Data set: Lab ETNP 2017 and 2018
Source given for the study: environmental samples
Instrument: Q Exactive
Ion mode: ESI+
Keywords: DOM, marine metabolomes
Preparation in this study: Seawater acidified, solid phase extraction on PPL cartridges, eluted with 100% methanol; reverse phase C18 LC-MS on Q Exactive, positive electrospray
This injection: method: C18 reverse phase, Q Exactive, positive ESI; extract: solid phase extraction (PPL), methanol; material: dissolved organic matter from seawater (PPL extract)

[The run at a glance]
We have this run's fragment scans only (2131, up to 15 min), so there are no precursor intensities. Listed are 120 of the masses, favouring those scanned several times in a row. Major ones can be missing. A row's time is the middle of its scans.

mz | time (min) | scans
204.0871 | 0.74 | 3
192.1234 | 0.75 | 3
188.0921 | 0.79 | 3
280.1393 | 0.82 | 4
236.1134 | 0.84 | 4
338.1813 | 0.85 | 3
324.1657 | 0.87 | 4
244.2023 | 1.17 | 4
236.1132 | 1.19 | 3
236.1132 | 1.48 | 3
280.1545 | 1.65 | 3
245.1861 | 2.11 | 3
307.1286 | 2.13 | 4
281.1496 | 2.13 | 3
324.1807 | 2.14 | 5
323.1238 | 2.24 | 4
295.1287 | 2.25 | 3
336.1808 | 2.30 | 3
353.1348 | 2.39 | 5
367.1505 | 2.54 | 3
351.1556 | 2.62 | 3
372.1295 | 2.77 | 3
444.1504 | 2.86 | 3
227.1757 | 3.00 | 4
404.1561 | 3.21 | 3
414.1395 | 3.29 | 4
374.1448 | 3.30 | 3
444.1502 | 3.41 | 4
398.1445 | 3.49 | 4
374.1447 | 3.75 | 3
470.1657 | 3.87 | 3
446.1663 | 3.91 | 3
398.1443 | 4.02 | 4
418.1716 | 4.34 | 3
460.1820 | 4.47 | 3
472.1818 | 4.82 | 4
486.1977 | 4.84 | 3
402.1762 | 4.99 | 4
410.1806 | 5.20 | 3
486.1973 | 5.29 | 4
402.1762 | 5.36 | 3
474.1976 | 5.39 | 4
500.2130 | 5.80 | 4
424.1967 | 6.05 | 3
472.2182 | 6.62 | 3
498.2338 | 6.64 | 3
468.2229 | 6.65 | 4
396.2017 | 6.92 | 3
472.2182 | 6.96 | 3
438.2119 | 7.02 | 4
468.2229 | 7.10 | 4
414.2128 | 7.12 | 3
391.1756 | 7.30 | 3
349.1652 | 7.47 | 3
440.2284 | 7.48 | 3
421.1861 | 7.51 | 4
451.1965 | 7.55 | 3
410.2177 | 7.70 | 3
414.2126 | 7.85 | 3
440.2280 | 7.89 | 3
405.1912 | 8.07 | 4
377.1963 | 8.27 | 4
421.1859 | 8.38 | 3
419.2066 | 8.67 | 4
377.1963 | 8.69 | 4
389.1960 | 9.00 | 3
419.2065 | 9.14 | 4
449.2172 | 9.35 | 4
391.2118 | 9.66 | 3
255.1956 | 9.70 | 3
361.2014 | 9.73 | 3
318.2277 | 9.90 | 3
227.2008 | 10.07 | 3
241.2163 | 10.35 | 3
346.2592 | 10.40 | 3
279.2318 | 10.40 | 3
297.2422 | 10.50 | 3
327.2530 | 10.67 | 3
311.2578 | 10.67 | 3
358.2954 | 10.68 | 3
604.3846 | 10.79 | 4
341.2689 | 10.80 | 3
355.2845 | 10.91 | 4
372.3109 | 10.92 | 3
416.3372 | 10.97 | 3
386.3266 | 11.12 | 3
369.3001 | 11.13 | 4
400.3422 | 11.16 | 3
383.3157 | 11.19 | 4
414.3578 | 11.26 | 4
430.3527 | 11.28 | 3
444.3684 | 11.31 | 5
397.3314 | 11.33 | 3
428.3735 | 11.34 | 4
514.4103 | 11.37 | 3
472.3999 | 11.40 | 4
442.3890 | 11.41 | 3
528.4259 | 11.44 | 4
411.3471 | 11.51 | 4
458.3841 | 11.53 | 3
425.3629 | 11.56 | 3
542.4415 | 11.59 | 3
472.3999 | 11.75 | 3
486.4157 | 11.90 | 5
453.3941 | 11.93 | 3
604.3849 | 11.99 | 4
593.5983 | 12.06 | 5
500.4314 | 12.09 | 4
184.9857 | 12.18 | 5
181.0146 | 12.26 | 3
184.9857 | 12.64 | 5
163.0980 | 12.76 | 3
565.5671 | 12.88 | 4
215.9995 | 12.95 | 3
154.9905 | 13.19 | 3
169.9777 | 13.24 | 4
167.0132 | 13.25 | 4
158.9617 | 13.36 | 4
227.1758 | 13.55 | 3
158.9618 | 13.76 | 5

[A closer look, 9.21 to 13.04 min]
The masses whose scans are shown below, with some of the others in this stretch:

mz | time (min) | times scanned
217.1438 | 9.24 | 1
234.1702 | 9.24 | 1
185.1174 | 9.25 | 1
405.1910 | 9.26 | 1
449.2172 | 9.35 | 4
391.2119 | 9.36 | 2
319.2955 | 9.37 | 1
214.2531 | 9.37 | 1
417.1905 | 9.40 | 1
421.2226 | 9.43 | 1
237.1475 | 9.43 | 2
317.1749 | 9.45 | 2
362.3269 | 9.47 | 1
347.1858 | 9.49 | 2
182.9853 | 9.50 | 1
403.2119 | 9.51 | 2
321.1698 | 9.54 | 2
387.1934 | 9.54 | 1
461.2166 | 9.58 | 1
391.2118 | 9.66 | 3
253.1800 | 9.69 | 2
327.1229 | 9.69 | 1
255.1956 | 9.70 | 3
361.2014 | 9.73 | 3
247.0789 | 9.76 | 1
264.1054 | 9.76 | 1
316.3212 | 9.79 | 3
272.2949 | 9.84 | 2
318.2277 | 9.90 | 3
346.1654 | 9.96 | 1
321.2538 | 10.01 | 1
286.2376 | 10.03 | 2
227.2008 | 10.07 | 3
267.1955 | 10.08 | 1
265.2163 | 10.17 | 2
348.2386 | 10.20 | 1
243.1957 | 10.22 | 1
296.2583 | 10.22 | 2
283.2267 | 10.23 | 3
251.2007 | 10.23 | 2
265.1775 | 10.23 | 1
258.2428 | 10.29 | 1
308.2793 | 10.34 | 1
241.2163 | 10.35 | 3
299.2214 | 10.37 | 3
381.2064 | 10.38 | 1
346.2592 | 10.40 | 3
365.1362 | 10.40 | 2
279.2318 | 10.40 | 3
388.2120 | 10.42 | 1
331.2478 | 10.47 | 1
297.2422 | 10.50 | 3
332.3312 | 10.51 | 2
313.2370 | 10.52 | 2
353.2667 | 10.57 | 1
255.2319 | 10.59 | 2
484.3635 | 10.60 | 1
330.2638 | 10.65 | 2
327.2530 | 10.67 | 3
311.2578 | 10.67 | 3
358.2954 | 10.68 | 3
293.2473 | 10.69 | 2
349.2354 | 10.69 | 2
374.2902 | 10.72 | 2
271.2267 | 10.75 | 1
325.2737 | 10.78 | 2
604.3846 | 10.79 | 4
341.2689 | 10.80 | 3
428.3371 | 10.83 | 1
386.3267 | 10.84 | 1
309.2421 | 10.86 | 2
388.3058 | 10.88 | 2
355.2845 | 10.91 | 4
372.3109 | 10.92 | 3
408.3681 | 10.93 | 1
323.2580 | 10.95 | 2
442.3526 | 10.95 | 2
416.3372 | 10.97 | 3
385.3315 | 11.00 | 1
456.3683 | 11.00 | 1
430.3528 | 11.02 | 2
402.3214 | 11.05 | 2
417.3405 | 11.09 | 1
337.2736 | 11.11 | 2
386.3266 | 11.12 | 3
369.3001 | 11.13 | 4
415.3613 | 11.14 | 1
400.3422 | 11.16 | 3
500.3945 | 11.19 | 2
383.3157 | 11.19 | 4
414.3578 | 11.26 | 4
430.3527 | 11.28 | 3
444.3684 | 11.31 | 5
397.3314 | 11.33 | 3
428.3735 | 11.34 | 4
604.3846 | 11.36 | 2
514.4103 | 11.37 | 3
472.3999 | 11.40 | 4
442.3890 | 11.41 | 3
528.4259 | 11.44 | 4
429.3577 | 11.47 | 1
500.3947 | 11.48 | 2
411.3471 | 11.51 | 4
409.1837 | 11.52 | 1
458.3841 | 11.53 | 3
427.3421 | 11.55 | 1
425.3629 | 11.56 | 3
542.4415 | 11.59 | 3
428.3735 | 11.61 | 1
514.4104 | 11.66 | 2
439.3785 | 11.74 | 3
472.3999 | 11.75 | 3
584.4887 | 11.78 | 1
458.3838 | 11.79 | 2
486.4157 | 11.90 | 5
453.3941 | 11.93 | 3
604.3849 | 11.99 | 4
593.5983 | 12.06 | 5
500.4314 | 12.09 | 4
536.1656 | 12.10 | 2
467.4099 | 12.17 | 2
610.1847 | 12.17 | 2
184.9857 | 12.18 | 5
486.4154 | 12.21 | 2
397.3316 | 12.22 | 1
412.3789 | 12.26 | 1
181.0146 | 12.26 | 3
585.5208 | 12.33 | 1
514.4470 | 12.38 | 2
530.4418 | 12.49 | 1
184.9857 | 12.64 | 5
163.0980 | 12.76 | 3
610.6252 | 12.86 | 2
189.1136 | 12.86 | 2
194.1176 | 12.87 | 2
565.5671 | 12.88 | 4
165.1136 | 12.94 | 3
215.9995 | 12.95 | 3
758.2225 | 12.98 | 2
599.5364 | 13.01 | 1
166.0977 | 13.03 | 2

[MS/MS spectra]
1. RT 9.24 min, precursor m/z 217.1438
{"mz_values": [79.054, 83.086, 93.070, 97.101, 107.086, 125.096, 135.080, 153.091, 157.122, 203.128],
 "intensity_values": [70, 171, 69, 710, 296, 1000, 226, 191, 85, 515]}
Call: [M+H]+ of C11H20O4, probably Dimethyl azelate, COC(=O)CCCCCCCC(=O)OC. Confidence 0.71.
Fragment ions:
m/z 203.128 C10H19O4+
m/z 157.122 C9H17O2+ (piece *CCCCCCCC(=O)OC)
m/z 153.091 C9H13O2+
m/z 135.080 C9H11O+
m/z 125.096 C8H13O+
m/z 107.086 C8H11+
m/z 97.101 C7H13+
m/z 93.070 C7H9+
m/z 83.086 C6H11+
m/z 79.054 C6H7+
Candidates for C11H20O4 [M+H]+, with the chance of each:
0.71 Dimethyl azelate, COC(=O)CCCCCCCC(=O)OC
0.04 10-Methoxy-10-oxodecanoic acid, COC(=O)CCCCCCCCC(=O)O
0.25 other

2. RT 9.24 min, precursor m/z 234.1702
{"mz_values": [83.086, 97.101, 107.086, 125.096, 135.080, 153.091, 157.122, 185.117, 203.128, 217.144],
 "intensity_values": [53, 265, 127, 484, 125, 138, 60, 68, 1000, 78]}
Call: Comes out with scan 1, and the two masses fit one molecule, C11H20O4, as [M+H]+ there and [M+NH4]+ here. Tentatively Dimethyl azelate, COC(=O)CCCCCCCC(=O)OC (C11H20O4, [M+NH4]+). Confidence 0.52.
Fragment ions:
m/z 217.144 C11H21O4+
m/z 203.128 C10H19O4+
m/z 185.117 C10H17O3+
m/z 157.122 C9H17O2+
m/z 153.091 C9H13O2+
m/z 135.080 C9H11O+
m/z 125.096 C8H13O+
m/z 107.086 C8H11+
m/z 97.101 C7H13+
m/z 83.086 C6H11+
Candidates for C11H20O4 [M+NH4]+, with the chance of each:
0.52 Dimethyl azelate, COC(=O)CCCCCCCC(=O)OC
0.06 10-Methoxy-10-oxodecanoic acid, COC(=O)CCCCCCCCC(=O)O
0.42 other

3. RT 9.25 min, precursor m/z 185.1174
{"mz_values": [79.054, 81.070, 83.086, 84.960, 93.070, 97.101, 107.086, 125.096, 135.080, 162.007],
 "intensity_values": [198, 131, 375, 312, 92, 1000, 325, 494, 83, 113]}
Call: Tentatively COC(=O)CCCCCCCC(=O)O (C10H18O4, [M+H-H2O]+). Confidence 0.58.
Fragment ions:
m/z 135.080 C9H11O+
m/z 125.096 C8H13O+
m/z 107.086 C8H11+
m/z 97.101 C7H13+
m/z 93.070 C7H9+
m/z 83.086 C6H11+
m/z 81.070 C6H9+
m/z 79.054 C6H7+
Candidates for C10H18O4 [M+H-H2O]+, with the chance of each:
0.58 COC(=O)CCCCCCCC(=O)O
0.06 Sebacic acid, O=C(O)CCCCCCCCC(=O)O
0.36 other

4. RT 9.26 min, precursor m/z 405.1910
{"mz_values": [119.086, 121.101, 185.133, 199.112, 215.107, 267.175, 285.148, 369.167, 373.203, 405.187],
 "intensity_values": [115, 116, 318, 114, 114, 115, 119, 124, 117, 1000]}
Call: Low-mass fragments fit 121.101 C9H13+, 119.086 C9H11+.

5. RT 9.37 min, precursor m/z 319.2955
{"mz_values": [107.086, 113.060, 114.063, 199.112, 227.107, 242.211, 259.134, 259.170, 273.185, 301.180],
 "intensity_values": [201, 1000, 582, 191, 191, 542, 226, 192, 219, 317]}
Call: Low-mass fragments fit 113.060 C6H9O2+, 107.086 C8H11+.

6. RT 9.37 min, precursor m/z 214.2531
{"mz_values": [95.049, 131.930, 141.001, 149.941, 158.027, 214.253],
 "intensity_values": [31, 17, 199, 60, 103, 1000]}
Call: Tentative composition C14H32N+.

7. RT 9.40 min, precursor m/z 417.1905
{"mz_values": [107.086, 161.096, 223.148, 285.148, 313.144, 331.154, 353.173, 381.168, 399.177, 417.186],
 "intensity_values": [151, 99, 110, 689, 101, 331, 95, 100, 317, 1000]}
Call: Mass differences fit 2 H2O to 381.168, CH2O2 + H2O to 353.173, C5H8O4 to 285.148. Low-mass fragments fit 107.086 C8H11+.

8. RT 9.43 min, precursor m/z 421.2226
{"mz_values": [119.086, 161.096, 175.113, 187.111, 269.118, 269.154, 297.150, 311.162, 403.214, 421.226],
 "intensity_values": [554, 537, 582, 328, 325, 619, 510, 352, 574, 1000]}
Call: Tentative composition C23H33O7+. Confidence 0.54.
Fragment ions:
m/z 421.226 C23H33O7+ precursor
m/z 269.154 C18H21O2+
m/z 187.111 C13H15O+
m/z 175.113 C12H15O+
m/z 161.096 C11H13O+
m/z 119.086 C9H11+

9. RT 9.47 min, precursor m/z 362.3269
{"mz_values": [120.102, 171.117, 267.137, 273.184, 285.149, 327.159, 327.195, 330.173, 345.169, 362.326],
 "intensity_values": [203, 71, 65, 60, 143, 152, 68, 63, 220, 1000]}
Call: Low-mass fragments fit 120.102 C5H14NO2+.

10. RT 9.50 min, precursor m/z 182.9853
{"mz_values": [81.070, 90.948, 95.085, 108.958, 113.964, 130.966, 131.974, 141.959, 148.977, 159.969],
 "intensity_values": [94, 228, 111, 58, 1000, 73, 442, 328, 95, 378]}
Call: Likely inorganic or metal-containing ion. Confidence 0.80.

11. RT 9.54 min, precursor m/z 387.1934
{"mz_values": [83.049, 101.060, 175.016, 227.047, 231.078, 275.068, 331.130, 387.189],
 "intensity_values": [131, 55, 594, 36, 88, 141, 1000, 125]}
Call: Tentative composition C21H27N2O5+. Confidence 0.75.
Fragment ions:
m/z 387.189 C21H27N2O5+ precursor
m/z 331.130 C17H19N2O5+
m/z 275.068 C13H11N2O5+
m/z 101.060 C5H9O2+
m/z 83.049 C5H7O+

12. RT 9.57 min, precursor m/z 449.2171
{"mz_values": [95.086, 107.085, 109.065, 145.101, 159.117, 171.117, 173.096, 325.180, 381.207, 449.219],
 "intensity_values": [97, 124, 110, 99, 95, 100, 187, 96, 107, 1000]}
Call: Ion C24H33O8+, likely [M+H]+ of C24H32O8; structure open. Confidence 0.83.
Fragment ions:
m/z 449.219 C24H33O8+ precursor
m/z 325.180 C21H25O3+
m/z 173.096 C12H13O+
m/z 171.117 C13H15+
m/z 159.117 C12H15+
m/z 145.101 C11H13+
m/z 109.065 C7H9O+
m/z 107.085 C8H11+
m/z 95.086 C7H11+

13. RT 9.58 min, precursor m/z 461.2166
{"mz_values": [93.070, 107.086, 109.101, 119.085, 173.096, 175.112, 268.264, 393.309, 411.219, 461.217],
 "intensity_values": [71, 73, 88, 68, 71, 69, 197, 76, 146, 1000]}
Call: Tentative composition C25H33O8+. Confidence 0.58.
Fragment ions:
m/z 461.217 C25H33O8+ precursor
m/z 175.112 C12H15O+
m/z 173.096 C12H13O+
m/z 119.085 C9H11+
m/z 109.101 C8H13+
m/z 107.086 C8H11+
m/z 93.070 C7H9+

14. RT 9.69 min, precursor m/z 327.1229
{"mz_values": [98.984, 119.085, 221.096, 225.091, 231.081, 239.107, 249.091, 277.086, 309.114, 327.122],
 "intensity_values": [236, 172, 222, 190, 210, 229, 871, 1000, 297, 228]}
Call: Composition C19H19O5+; not identified further. Confidence 1.00.
Fragment ions:
m/z 327.122 C19H19O5+ precursor
m/z 309.114 C19H17O4+
m/z 277.086 C18H13O3+
m/z 249.091 C17H13O2+
m/z 239.107 C16H15O2+
m/z 231.081 C17H11O+
m/z 225.091 C15H13O2+
m/z 221.096 C16H13O+
m/z 119.085 C9H11+

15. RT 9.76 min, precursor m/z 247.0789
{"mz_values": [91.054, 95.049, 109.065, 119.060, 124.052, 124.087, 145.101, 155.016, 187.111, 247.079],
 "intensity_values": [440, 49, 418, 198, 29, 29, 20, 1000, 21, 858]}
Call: Composition C14H15O2S+; not identified further. Confidence 0.99. Likely class: Benzene and substituted derivatives.
Fragment ions:
m/z 247.079 C14H15O2S+ precursor
m/z 155.016 C7H7O2S+
m/z 109.065 C7H9O+
m/z 95.049 C6H7O+
m/z 91.054 C7H7+

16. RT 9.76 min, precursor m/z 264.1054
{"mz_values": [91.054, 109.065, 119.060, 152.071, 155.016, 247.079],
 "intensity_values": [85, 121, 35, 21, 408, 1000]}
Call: Composition C14H18NO2S+; not identified further. Confidence 0.98.
Fragment ions:
m/z 247.079 C14H15O2S+
m/z 155.016 C7H7O2S+
m/z 109.065 C7H9O+
m/z 91.054 C7H7+

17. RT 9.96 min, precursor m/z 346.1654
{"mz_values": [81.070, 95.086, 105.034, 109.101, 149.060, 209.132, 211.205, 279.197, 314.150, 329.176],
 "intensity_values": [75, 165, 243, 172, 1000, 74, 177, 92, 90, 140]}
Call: Tentative composition C19H24NO5+. Confidence 0.63.
Fragment ions:
m/z 209.132 C16H17+
m/z 149.060 C9H9O2+
m/z 109.101 C8H13+
m/z 105.034 C7H5O+
m/z 95.086 C7H11+
m/z 81.070 C6H9+

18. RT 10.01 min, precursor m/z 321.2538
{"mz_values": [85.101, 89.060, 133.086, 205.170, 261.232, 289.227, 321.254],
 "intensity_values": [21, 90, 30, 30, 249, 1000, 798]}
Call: Ion C19H33N2O2+, likely [M+H]+ of C19H32N2O2; structure open. Confidence 0.96.
Fragment ions:
m/z 321.254 C19H33N2O2+ precursor
m/z 289.227 C18H29N2O+
m/z 261.232 C17H29N2+

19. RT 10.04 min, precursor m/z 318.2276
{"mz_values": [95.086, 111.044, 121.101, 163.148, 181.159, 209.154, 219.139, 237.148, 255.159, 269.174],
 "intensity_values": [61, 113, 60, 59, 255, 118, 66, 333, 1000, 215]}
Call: Ion C16H32NO5+, likely [M+NH4]+ of C16H28O5; structure open. Confidence 0.98.
Fragment ions:
m/z 269.174 C15H25O4+
m/z 255.159 C14H23O4+
m/z 237.148 C14H21O3+
m/z 219.139 C14H19O2+
m/z 209.154 C13H21O2+
m/z 181.159 C12H21O+
m/z 163.148 C12H19+
m/z 121.101 C9H13+
m/z 111.044 C6H7O2+
m/z 95.086 C7H11+

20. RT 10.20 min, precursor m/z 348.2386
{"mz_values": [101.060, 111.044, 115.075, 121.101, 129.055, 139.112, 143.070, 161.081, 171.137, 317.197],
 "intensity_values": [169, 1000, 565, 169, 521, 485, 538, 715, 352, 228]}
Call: Ion C17H34NO6+, likely [M+NH4]+ of C17H30O6; structure open. Confidence 1.00.
Fragment ions:
m/z 317.197 C16H29O6+
m/z 171.137 C10H19O2+
m/z 161.081 C7H13O4+
m/z 143.070 C7H11O3+
m/z 139.112 C9H15O+
m/z 129.055 C6H9O3+
m/z 121.101 C9H13+
m/z 115.075 C6H11O2+
m/z 111.044 C6H7O2+
m/z 101.060 C5H9O2+

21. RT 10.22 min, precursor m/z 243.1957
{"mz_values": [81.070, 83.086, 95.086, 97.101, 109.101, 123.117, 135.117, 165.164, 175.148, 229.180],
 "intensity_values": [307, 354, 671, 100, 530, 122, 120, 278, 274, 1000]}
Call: Ion C14H27O3+, likely [M+H]+ of C14H26O3; structure open. Confidence 0.98.
Fragment ions:
m/z 229.180 C13H25O3+
m/z 175.148 C13H19+
m/z 165.164 C12H21+
m/z 123.117 C9H15+
m/z 109.101 C8H13+
m/z 97.101 C7H13+
m/z 95.086 C7H11+
m/z 83.086 C6H11+
m/z 81.070 C6H9+
Candidates for C14H26O3 [M+H]+, with the chance of each:
0.14 methyl 11-oxotridecanoate, CCC(=O)CCCCCCCCCC(=O)OC
0.86 other

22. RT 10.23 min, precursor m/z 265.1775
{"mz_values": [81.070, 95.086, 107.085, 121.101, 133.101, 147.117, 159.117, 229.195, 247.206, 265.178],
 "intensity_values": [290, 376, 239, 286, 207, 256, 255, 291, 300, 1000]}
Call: Comes out with scan 21, and together they fit one molecule, C14H26O3, as [M+H]+ there and [M+Na]+ here. That would make the ion C14H26NaO3+.
Fragment ions:
m/z 265.178 C14H26NaO3+ precursor
m/z 159.117 C12H15+
m/z 147.117 C11H15+
m/z 133.101 C10H13+
m/z 121.101 C9H13+
m/z 107.085 C8H11+
m/z 95.086 C7H11+
m/z 81.070 C6H9+

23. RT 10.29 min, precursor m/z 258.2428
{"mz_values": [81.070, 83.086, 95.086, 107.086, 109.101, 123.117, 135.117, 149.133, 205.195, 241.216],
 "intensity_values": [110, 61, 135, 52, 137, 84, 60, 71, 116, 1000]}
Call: Composition C15H32NO2+; not identified further. Confidence 1.00.
Fragment ions:
m/z 241.216 C15H29O2+
m/z 205.195 C15H25+
m/z 135.117 C10H15+
m/z 123.117 C9H15+
m/z 109.101 C8H13+
m/z 107.086 C8H11+
m/z 95.086 C7H11+
m/z 83.086 C6H11+
m/z 81.070 C6H9+

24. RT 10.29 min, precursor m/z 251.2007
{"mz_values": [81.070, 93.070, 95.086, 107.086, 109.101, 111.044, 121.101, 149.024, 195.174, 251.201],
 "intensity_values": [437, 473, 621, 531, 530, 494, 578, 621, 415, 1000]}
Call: Composition C16H27O2+; not identified further. Confidence 0.99.
Fragment ions:
m/z 251.201 C16H27O2+ precursor
m/z 195.174 C13H23O+
m/z 121.101 C9H13+
m/z 111.044 C6H7O2+
m/z 109.101 C8H13+
m/z 107.086 C8H11+
m/z 95.086 C7H11+
m/z 93.070 C7H9+
m/z 81.070 C6H9+

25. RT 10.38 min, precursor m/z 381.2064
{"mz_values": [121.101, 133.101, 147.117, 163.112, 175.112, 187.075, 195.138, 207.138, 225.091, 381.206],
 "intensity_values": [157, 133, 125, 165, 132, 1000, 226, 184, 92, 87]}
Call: Composition C24H29O4+; not identified further. Confidence 0.97.
Fragment ions:
m/z 381.206 C24H29O4+ precursor
m/z 225.091 C15H13O2+
m/z 207.138 C13H19O2+
m/z 195.138 C12H19O2+
m/z 187.075 C12H11O2+
m/z 175.112 C12H15O+
m/z 163.112 C11H15O+
m/z 147.117 C11H15+
m/z 133.101 C10H13+
m/z 121.101 C9H13+

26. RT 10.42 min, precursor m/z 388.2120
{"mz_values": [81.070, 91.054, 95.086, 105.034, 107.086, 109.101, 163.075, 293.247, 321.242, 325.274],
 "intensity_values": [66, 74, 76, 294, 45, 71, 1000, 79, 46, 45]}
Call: Composition C22H30NO5+; not identified further. Confidence 0.98.
Fragment ions:
m/z 163.075 C10H11O2+
m/z 109.101 C8H13+
m/z 107.086 C8H11+
m/z 105.034 C7H5O+
m/z 95.086 C7H11+
m/z 91.054 C7H7+
m/z 81.070 C6H9+

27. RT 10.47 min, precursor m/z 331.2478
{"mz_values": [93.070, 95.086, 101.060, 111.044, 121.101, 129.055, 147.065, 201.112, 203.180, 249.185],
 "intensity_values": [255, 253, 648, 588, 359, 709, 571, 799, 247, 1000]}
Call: Ion C18H35O5+, likely [M+H]+ of C18H34O5; structure open. Confidence 0.99.
Fragment ions:
m/z 249.185 C16H25O2+
m/z 203.180 C15H23+
m/z 201.112 C10H17O4+
m/z 147.065 C6H11O4+
m/z 129.055 C6H9O3+
m/z 121.101 C9H13+
m/z 111.044 C6H7O2+
m/z 101.060 C5H9O2+
m/z 95.086 C7H11+
m/z 93.070 C7H9+

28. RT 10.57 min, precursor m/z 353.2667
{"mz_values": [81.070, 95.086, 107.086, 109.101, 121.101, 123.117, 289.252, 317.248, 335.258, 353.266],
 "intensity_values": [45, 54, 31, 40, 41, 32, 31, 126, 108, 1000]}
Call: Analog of FA 18:2;O; mass difference +56.0262, +C3H4O. (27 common, 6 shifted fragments) Likely C21H36O4, observed as [M+H]+. The formula is firmer than the structure.
Fragment ions:
m/z 353.266 C21H37O4+ precursor
m/z 335.258 C21H35O3+
m/z 317.248 C21H33O2+
m/z 289.252 C20H33O+
m/z 123.117 C9H15+
m/z 121.101 C9H13+
m/z 109.101 C8H13+
m/z 107.086 C8H11+
m/z 95.086 C7H11+
m/z 81.070 C6H9+

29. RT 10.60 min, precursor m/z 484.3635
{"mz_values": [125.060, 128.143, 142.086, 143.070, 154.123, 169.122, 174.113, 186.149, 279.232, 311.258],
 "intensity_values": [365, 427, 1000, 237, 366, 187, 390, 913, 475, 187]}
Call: Composition C27H50NO6+; not identified further. Confidence 0.97.
Fragment ions:
m/z 311.258 C19H35O3+
m/z 279.232 C18H31O2+
m/z 186.149 C10H20NO2+
m/z 174.113 C8H16NO3+
m/z 169.122 C10H17O2+
m/z 154.123 C9H16NO+
m/z 143.070 C7H11O3+
m/z 142.086 C7H12NO2+
m/z 128.143 C8H18N+
m/z 125.060 C7H9O2+

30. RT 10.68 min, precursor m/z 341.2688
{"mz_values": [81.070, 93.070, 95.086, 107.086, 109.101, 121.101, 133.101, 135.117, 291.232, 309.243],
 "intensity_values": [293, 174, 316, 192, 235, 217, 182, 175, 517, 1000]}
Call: Ion C20H37O4+, likely [M+H]+ of C20H36O4; structure open. Confidence 0.74.
Fragment ions:
m/z 309.243 C19H33O3+
m/z 291.232 C19H31O2+
m/z 135.117 C10H15+
m/z 133.101 C10H13+
m/z 121.101 C9H13+
m/z 109.101 C8H13+
m/z 107.086 C8H11+
m/z 95.086 C7H11+
m/z 93.070 C7H9+
m/z 81.070 C6H9+

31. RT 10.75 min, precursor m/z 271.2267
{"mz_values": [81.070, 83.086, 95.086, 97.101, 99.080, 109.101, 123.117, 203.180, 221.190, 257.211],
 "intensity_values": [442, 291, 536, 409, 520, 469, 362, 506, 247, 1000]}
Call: Composition C16H31O3+; not identified further. Confidence 1.00.
Fragment ions:
m/z 257.211 C15H29O3+
m/z 221.190 C15H25O+
m/z 203.180 C15H23+
m/z 123.117 C9H15+
m/z 109.101 C8H13+
m/z 99.080 C6H11O+
m/z 97.101 C7H13+
m/z 95.086 C7H11+
m/z 83.086 C6H11+
m/z 81.070 C6H9+

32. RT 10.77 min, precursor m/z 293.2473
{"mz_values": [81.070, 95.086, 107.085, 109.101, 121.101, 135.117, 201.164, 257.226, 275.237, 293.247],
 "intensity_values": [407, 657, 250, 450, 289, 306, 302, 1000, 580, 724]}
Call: Composition C19H33O2+; not identified further. Confidence 1.00.
Fragment ions:
m/z 293.247 C19H33O2+ precursor
m/z 275.237 C19H31O+
m/z 257.226 C19H29+
m/z 135.117 C10H15+
m/z 121.101 C9H13+
m/z 109.101 C8H13+
m/z 107.085 C8H11+
m/z 95.086 C7H11+
m/z 81.070 C6H9+

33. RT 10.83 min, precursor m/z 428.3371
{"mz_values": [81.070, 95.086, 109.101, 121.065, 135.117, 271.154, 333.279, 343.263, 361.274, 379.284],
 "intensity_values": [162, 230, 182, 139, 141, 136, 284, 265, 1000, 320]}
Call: Ion C24H46NO5+, likely [M+NH4]+ of C24H42O5; structure open. Confidence 1.00.
Fragment ions:
m/z 379.284 C23H39O4+
m/z 361.274 C23H37O3+
m/z 343.263 C23H35O2+
m/z 333.279 C22H37O2+
m/z 271.154 C14H23O5+
m/z 135.117 C10H15+
m/z 121.065 C8H9O+
m/z 109.101 C8H13+
m/z 95.086 C7H11+
m/z 81.070 C6H9+

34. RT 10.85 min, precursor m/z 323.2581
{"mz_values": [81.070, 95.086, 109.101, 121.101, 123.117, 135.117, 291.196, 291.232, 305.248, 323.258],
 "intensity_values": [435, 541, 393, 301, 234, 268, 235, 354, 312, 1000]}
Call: Composition C20H35O3+; not identified further. Confidence 1.00.
Fragment ions:
m/z 323.258 C20H35O3+ precursor
m/z 305.248 C20H33O2+
m/z 291.232 C19H31O2+
m/z 135.117 C10H15+
m/z 123.117 C9H15+
m/z 121.101 C9H13+
m/z 109.101 C8H13+
m/z 95.086 C7H11+
m/z 81.070 C6H9+

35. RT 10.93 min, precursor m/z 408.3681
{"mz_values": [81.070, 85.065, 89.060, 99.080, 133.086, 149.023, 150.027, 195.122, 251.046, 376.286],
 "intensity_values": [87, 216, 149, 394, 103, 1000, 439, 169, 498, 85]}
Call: Low-mass fragments fit 133.086 C6H13O3+, 99.080 C6H11O+, 89.060 C4H9O2+, 85.065 C5H9O+, 81.070 C6H9+.

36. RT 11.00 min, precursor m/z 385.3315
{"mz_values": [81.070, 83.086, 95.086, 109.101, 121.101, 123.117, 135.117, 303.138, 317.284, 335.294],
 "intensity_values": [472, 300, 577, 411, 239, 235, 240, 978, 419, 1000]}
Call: Ion C23H45O4+, likely [M+H]+ of C23H44O4; structure open. Confidence 0.79.
Fragment ions:
m/z 335.294 C22H39O2+
m/z 317.284 C22H37O+
m/z 135.117 C10H15+
m/z 123.117 C9H15+
m/z 121.101 C9H13+
m/z 109.101 C8H13+
m/z 95.086 C7H11+
m/z 83.086 C6H11+
m/z 81.070 C6H9+

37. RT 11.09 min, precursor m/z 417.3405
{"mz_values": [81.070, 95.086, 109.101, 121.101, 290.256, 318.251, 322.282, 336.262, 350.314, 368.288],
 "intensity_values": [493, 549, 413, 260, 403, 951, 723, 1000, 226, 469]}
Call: Tentative composition C23H46NO5+. What was isolated is the M+1 isotope of that ion.

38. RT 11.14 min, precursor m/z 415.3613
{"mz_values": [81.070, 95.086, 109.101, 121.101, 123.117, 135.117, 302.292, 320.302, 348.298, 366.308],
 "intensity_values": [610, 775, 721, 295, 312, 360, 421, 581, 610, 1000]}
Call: Ion C24H48NO4+, likely [M+NH4]+ of C24H44O4; structure open. What was isolated is the M+1 isotope of that ion. Confidence 0.88.

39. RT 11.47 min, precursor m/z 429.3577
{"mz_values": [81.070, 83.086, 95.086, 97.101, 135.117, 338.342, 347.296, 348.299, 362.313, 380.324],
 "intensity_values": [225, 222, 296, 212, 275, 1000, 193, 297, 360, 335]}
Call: Tentative composition C25H49O5+. Confidence 0.53.
Fragment ions:
m/z 347.296 C23H39O2+
m/z 135.117 C10H15+
m/z 97.101 C7H13+
m/z 95.086 C7H11+
m/z 83.086 C6H11+
m/z 81.070 C6H9+

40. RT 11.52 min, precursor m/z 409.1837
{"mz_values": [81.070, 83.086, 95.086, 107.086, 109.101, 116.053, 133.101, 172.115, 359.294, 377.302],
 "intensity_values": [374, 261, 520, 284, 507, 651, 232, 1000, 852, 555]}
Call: Low-mass fragments fit 133.101 C10H13+, 109.101 C8H13+, 107.086 C8H11+, 95.086 C7H11+, 83.086 C6H11+, 81.070 C6H9+.

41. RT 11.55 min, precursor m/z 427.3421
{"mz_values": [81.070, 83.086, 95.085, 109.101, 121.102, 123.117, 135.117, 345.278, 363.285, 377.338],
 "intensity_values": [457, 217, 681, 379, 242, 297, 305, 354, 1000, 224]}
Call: Ion C25H47O5+, likely [M+H]+ of C25H46O5; structure open. Confidence 0.94.
Fragment ions:
m/z 345.278 C23H37O2+
m/z 135.117 C10H15+
m/z 123.117 C9H15+
m/z 121.102 C9H13+
m/z 109.101 C8H13+
m/z 95.085 C7H11+
m/z 83.086 C6H11+
m/z 81.070 C6H9+

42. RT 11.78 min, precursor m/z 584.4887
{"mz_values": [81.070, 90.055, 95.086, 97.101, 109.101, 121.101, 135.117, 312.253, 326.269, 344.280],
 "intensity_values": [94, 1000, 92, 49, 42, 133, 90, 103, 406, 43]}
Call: Tentative composition C34H66NO6+. Confidence 0.87. Likely class: Carboxylic acids and derivatives.
Fragment ions:
m/z 344.280 C19H38NO4+
m/z 326.269 C19H36NO3+
m/z 312.253 C18H34NO3+
m/z 135.117 C10H15+
m/z 121.101 C9H13+
m/z 109.101 C8H13+
m/z 97.101 C7H13+
m/z 95.086 C7H11+
m/z 90.055 C3H8NO2+
m/z 81.070 C6H9+

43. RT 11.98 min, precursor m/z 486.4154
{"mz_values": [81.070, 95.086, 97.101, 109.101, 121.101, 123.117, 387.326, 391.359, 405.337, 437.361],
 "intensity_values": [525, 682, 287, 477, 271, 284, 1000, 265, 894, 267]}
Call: Ion C28H56NO5+, likely [M+NH4]+ of C28H52O5; structure open. Confidence 0.99.
Fragment ions:
m/z 437.361 C27H49O4+
m/z 405.337 C26H45O3+
m/z 391.359 C26H47O2+
m/z 387.326 C26H43O2+
m/z 123.117 C9H15+
m/z 121.101 C9H13+
m/z 109.101 C8H13+
m/z 97.101 C7H13+
m/z 95.086 C7H11+
m/z 81.070 C6H9+

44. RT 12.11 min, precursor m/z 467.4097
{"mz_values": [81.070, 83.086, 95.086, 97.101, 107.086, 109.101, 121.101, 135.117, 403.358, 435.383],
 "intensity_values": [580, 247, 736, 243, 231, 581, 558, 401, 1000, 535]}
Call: Ion C29H55O4+, likely [M+H]+ of C29H54O4; structure open. Confidence 0.97.
Fragment ions:
m/z 435.383 C28H51O3+
m/z 403.358 C27H47O2+
m/z 135.117 C10H15+
m/z 121.101 C9H13+
m/z 109.101 C8H13+
m/z 107.086 C8H11+
m/z 97.101 C7H13+
m/z 95.086 C7H11+
m/z 83.086 C6H11+
m/z 81.070 C6H9+

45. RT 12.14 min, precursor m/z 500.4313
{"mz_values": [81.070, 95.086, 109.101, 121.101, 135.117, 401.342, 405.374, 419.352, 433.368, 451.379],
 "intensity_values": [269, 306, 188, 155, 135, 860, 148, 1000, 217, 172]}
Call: Composition C29H58NO5+; not identified further. Confidence 1.00.
Fragment ions:
m/z 451.379 C28H51O4+
m/z 433.368 C28H49O3+
m/z 419.352 C27H47O3+
m/z 405.374 C27H49O2+
m/z 401.342 C27H45O2+
m/z 135.117 C10H15+
m/z 121.101 C9H13+
m/z 109.101 C8H13+
m/z 95.086 C7H11+
m/z 81.070 C6H9+

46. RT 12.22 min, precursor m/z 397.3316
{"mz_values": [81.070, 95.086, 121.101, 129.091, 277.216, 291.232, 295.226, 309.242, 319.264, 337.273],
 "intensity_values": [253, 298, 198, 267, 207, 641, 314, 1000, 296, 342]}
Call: Composition C24H45O4+; not identified further. Confidence 0.93.
Fragment ions:
m/z 337.273 C21H37O3+
m/z 319.264 C21H35O2+
m/z 309.242 C19H33O3+
m/z 295.226 C18H31O3+
m/z 129.091 C7H13O2+
m/z 121.101 C9H13+
m/z 95.086 C7H11+
m/z 81.070 C6H9+

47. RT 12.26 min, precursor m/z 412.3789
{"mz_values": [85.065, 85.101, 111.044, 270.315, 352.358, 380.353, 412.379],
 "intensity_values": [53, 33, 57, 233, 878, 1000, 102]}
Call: Ion C25H50NO3+, likely [M+H]+ of C25H49NO3; structure open. Confidence 1.00.
Fragment ions:
m/z 412.379 C25H50NO3+ precursor
m/z 380.353 C24H46NO2+
m/z 352.358 C23H46NO+
m/z 270.315 C18H40N+
m/z 111.044 C6H7O2+
m/z 85.065 C5H9O+
Candidates for C25H49NO3 [M+H]+, with the chance of each:
0.07 CCCCCCCCCCCCCCCCCCNC(=O)CCCCC(=O)OC (in silico)
0.05 CCCCCCCCCCCCCCCCCCNC(=O)CCCCCC(=O)O (in silico)
0.88 other

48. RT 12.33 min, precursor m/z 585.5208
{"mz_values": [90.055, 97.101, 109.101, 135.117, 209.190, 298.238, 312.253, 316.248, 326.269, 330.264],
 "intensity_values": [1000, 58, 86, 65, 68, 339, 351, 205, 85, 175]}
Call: Tentatively CCCCCCCCCCCCCC(CC(=O)NCC(=O)O)OC(=O)CCCCCCCCCCCCC(C)C or a related isomer (C34H65NO5, [M+NH4]+). Confidence 0.51. Likely class: Carboxylic acids and derivatives.
Fragment ions:
m/z 330.264 C18H36NO4+
m/z 326.269 C19H36NO3+
m/z 316.248 C17H34NO4+
m/z 312.253 C18H34NO3+
m/z 298.238 C17H32NO3+
m/z 209.190 C14H25O+
m/z 135.117 C10H15+
m/z 109.101 C8H13+
m/z 97.101 C7H13+
m/z 90.055 C3H8NO2+

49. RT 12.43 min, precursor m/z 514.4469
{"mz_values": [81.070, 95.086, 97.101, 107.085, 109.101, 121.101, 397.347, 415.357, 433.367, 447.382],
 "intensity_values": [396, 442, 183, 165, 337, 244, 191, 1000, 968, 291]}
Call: Ion C30H60NO5+, likely [M+NH4]+ of C30H56O5; structure open. Confidence 0.98.
Fragment ions:
m/z 447.382 C29H51O3+
m/z 433.367 C28H49O3+
m/z 415.357 C28H47O2+
m/z 397.347 C28H45O+
m/z 121.101 C9H13+
m/z 109.101 C8H13+
m/z 107.085 C8H11+
m/z 97.101 C7H13+
m/z 95.086 C7H11+
m/z 81.070 C6H9+

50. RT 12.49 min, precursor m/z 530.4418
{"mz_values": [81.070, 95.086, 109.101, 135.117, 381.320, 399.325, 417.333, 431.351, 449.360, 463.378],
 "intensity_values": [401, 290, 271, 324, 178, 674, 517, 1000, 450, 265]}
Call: Ion C30H60NO6+, likely [M+NH4]+ of C30H56O6; structure open. Confidence 0.99.
Fragment ions:
m/z 463.378 C29H51O4+
m/z 431.351 C28H47O3+
m/z 399.325 C27H43O2+
m/z 135.117 C10H15+
m/z 109.101 C8H13+
m/z 95.086 C7H11+
m/z 81.070 C6H9+

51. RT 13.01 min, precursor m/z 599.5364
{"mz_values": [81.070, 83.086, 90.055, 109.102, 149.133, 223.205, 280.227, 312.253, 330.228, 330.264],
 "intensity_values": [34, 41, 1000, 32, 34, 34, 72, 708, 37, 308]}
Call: Tentatively 2-(8-octadecanoyloxypentadecanoylamino)acetic acid, CCCCCCCCCCCCCCCCCC(=O)OC(CCCCCCC)CCCCCCC(=O)NCC(=O)O or a related isomer (C35H67NO5, [M+NH4]+). Confidence 0.51.
Fragment ions:
m/z 330.264 C18H36NO4+
m/z 312.253 C18H34NO3+
m/z 280.227 C17H30NO2+
m/z 90.055 C3H8NO2+
m/z 83.086 C6H11+

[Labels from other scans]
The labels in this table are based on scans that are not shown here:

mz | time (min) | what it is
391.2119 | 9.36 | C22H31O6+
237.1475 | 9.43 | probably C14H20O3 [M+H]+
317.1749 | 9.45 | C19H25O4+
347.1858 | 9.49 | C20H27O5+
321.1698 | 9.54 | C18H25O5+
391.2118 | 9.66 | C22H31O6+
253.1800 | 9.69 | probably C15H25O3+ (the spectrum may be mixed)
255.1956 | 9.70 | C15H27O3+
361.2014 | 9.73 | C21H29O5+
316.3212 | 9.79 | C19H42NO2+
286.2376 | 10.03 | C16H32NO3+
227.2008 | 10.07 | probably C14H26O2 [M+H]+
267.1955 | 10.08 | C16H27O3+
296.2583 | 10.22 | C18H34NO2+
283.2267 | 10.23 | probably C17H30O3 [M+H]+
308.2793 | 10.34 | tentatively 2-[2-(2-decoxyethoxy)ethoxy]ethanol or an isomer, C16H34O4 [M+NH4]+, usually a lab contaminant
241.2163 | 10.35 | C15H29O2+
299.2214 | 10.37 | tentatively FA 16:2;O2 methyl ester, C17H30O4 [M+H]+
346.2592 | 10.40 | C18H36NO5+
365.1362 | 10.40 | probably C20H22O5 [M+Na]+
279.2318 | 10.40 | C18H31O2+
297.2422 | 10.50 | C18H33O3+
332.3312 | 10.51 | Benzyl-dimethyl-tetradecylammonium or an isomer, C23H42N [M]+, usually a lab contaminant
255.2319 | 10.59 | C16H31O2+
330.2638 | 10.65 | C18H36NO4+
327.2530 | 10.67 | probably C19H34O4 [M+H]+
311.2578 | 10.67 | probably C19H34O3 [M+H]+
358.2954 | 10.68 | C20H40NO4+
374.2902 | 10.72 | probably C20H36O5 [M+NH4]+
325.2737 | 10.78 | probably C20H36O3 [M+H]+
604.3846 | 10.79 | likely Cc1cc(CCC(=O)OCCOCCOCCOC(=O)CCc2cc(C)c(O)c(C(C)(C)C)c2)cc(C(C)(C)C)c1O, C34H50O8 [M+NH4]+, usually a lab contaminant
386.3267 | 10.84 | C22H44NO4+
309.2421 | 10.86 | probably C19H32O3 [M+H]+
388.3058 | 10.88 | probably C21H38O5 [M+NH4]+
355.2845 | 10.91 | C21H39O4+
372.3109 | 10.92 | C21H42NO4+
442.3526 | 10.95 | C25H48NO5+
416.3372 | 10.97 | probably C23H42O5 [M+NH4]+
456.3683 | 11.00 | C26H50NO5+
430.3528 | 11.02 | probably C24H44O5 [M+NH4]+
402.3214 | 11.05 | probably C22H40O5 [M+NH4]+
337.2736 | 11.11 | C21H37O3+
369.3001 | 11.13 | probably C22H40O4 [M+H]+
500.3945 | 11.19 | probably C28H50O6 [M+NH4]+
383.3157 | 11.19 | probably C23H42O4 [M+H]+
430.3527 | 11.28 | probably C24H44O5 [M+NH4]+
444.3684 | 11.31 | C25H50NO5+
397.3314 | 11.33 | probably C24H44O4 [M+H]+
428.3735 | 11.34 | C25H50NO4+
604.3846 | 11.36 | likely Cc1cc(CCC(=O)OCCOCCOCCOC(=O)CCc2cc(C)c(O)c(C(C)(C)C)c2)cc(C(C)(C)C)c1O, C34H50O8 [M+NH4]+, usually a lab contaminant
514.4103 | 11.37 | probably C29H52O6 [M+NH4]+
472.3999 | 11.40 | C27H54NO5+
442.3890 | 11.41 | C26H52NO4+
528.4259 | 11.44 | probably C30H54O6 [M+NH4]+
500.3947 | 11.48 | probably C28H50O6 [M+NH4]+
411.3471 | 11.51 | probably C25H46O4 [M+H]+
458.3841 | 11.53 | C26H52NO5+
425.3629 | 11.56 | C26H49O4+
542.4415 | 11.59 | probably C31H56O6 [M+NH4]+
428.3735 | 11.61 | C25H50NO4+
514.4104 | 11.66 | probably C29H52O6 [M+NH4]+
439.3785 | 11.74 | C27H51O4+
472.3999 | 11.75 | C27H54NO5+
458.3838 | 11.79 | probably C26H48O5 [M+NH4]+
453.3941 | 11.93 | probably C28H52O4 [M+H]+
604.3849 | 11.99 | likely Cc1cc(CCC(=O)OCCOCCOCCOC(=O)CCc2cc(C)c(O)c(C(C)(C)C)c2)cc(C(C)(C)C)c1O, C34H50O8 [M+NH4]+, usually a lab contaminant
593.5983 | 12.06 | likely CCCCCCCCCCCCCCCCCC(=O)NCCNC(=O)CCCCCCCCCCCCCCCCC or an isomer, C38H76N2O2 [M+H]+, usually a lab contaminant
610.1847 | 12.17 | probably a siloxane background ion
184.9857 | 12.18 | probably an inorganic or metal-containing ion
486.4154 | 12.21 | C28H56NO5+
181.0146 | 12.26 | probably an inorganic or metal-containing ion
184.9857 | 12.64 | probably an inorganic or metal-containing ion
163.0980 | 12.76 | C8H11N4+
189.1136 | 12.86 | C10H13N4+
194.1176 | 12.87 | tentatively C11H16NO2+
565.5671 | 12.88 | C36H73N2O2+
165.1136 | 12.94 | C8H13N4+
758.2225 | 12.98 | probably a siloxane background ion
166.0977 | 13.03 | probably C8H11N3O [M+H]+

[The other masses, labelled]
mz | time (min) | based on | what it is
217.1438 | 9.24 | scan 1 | likely Dimethyl azelate, C11H20O4 [M+H]+
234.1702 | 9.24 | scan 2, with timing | probably [M+NH4]+ of the molecule that gives 217.1438 (likely Dimethyl azelate)
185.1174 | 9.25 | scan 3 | tentatively COC(=O)CCCCCCCC(=O)O, C10H18O4 [M+H-H2O]+
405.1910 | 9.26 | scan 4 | unlabelled
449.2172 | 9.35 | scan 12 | probably C24H32O8 [M+H]+
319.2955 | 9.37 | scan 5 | unlabelled
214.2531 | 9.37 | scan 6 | tentatively C14H32N+
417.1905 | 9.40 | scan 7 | unlabelled
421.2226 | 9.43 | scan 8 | tentatively C23H33O7+
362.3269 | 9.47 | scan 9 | unlabelled
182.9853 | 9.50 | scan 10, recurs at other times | probably an inorganic or metal-containing ion (perhaps background, or a peak's tail)
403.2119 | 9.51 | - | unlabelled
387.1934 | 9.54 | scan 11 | tentatively C21H27N2O5+
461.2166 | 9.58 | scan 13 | tentatively C25H33O8+
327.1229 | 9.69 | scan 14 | C19H19O5+
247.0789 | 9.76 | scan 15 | C14H15O2S+
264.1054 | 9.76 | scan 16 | C14H18NO2S+
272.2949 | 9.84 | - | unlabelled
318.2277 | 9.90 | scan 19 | probably C16H28O5 [M+NH4]+
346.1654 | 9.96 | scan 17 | tentatively C19H24NO5+
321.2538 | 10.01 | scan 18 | probably C19H32N2O2 [M+H]+
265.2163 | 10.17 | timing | probably [M+H-H2O]+ of the molecule that gives 283.2267 (C17H30O3)
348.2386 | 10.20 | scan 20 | probably C17H30O6 [M+NH4]+
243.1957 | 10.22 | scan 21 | probably C14H26O3 [M+H]+
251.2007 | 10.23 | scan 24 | C16H27O2+
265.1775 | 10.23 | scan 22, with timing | probably [M+Na]+ of the molecule that gives 243.1957 (C14H26O3)
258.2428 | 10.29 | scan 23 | C15H32NO2+
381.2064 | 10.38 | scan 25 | C24H29O4+
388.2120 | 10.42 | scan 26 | C22H30NO5+
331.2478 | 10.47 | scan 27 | probably C18H34O5 [M+H]+
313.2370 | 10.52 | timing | probably [M+H-H2O]+ of the molecule that gives 331.2478 (C18H34O5)
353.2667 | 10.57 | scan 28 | probably C21H36O4 [M+H]+
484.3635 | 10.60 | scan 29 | C27H50NO6+
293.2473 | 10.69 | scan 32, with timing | probably [M+H-H2O]+ of the molecule that gives 311.2578 (C19H34O3)
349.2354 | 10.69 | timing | probably [M+Na]+ of the molecule that gives 327.2530 (C19H34O4)
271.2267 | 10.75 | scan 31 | C16H31O3+
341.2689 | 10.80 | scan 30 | probably C20H36O4 [M+H]+
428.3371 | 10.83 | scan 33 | probably C24H42O5 [M+NH4]+
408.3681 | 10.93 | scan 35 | unlabelled
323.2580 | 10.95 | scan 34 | C20H35O3+
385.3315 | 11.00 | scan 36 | probably C23H44O4 [M+H]+
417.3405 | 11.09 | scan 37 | perhaps an isotope peak of C23H46NO5+
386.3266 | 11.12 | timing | probably [M+NH4]+ of the molecule that gives 369.3001 (C22H40O4)
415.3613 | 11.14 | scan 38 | perhaps an isotope peak of C24H48NO4+
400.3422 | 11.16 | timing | probably [M+NH4]+ of the molecule that gives 383.3157 (C23H42O4)
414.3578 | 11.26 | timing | probably [M+NH4]+ of the molecule that gives 397.3314 (C24H44O4)
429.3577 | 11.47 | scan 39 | tentatively C25H49O5+
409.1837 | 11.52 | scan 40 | unlabelled
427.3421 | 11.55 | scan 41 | probably C25H46O5 [M+H]+
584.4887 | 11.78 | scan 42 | tentatively C34H66NO6+
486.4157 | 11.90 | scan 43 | probably C28H52O5 [M+NH4]+
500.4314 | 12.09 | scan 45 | C29H58NO5+
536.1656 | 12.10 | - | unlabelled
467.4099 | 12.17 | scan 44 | probably C29H54O4 [M+H]+
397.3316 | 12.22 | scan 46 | C24H45O4+
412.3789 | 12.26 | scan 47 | probably C25H49NO3 [M+H]+
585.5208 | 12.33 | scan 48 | tentatively CCCCCCCCCCCCCC(CC(=O)NCC(=O)O)OC(=O)CCCCCCCCCCCCC(C)C or an isomer, C34H65NO5 [M+NH4]+
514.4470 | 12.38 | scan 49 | probably C30H56O5 [M+NH4]+
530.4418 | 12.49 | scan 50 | probably C30H56O6 [M+NH4]+
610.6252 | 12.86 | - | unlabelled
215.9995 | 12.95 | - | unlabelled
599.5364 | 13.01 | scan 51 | tentatively 2-(8-octadecanoyloxypentadecanoylamino)acetic acid or an isomer, C35H67NO5 [M+NH4]+

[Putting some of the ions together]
- At 9.24 min, 2 masses probably come from one molecule, likely Dimethyl azelate (C11H20O4): 217.1438 [M+H]+ and 234.1702 [M+NH4]+.
- At 10.22 min, 2 masses probably come from one molecule, C14H26O3: 243.1957 [M+H]+ and 265.1775 [M+Na]+.
- At 10.23 min, 2 masses probably come from one molecule, C17H30O3: 283.2267 [M+H]+ and 265.2163 [M+H-H2O]+.
- At 10.47 min, 2 masses probably come from one molecule, C18H34O5: 331.2478 [M+H]+ and 313.2370 [M+H-H2O]+.
- At 10.67 min, 2 masses probably come from one molecule, C19H34O4: 327.2530 [M+H]+ and 349.2354 [M+Na]+.
- At 10.67 min, 2 masses probably come from one molecule, C19H34O3: 311.2578 [M+H]+ and 293.2473 [M+H-H2O]+.
- At 11.13 min, 2 masses probably come from one molecule, C22H40O4: 369.3001 [M+H]+ and 386.3266 [M+NH4]+.
- At 11.19 min, 2 masses probably come from one molecule, C23H42O4: 383.3157 [M+H]+ and 400.3422 [M+NH4]+.
- At 11.33 min, 2 masses probably come from one molecule, C24H44O4: 397.3314 [M+H]+ and 414.3578 [M+NH4]+.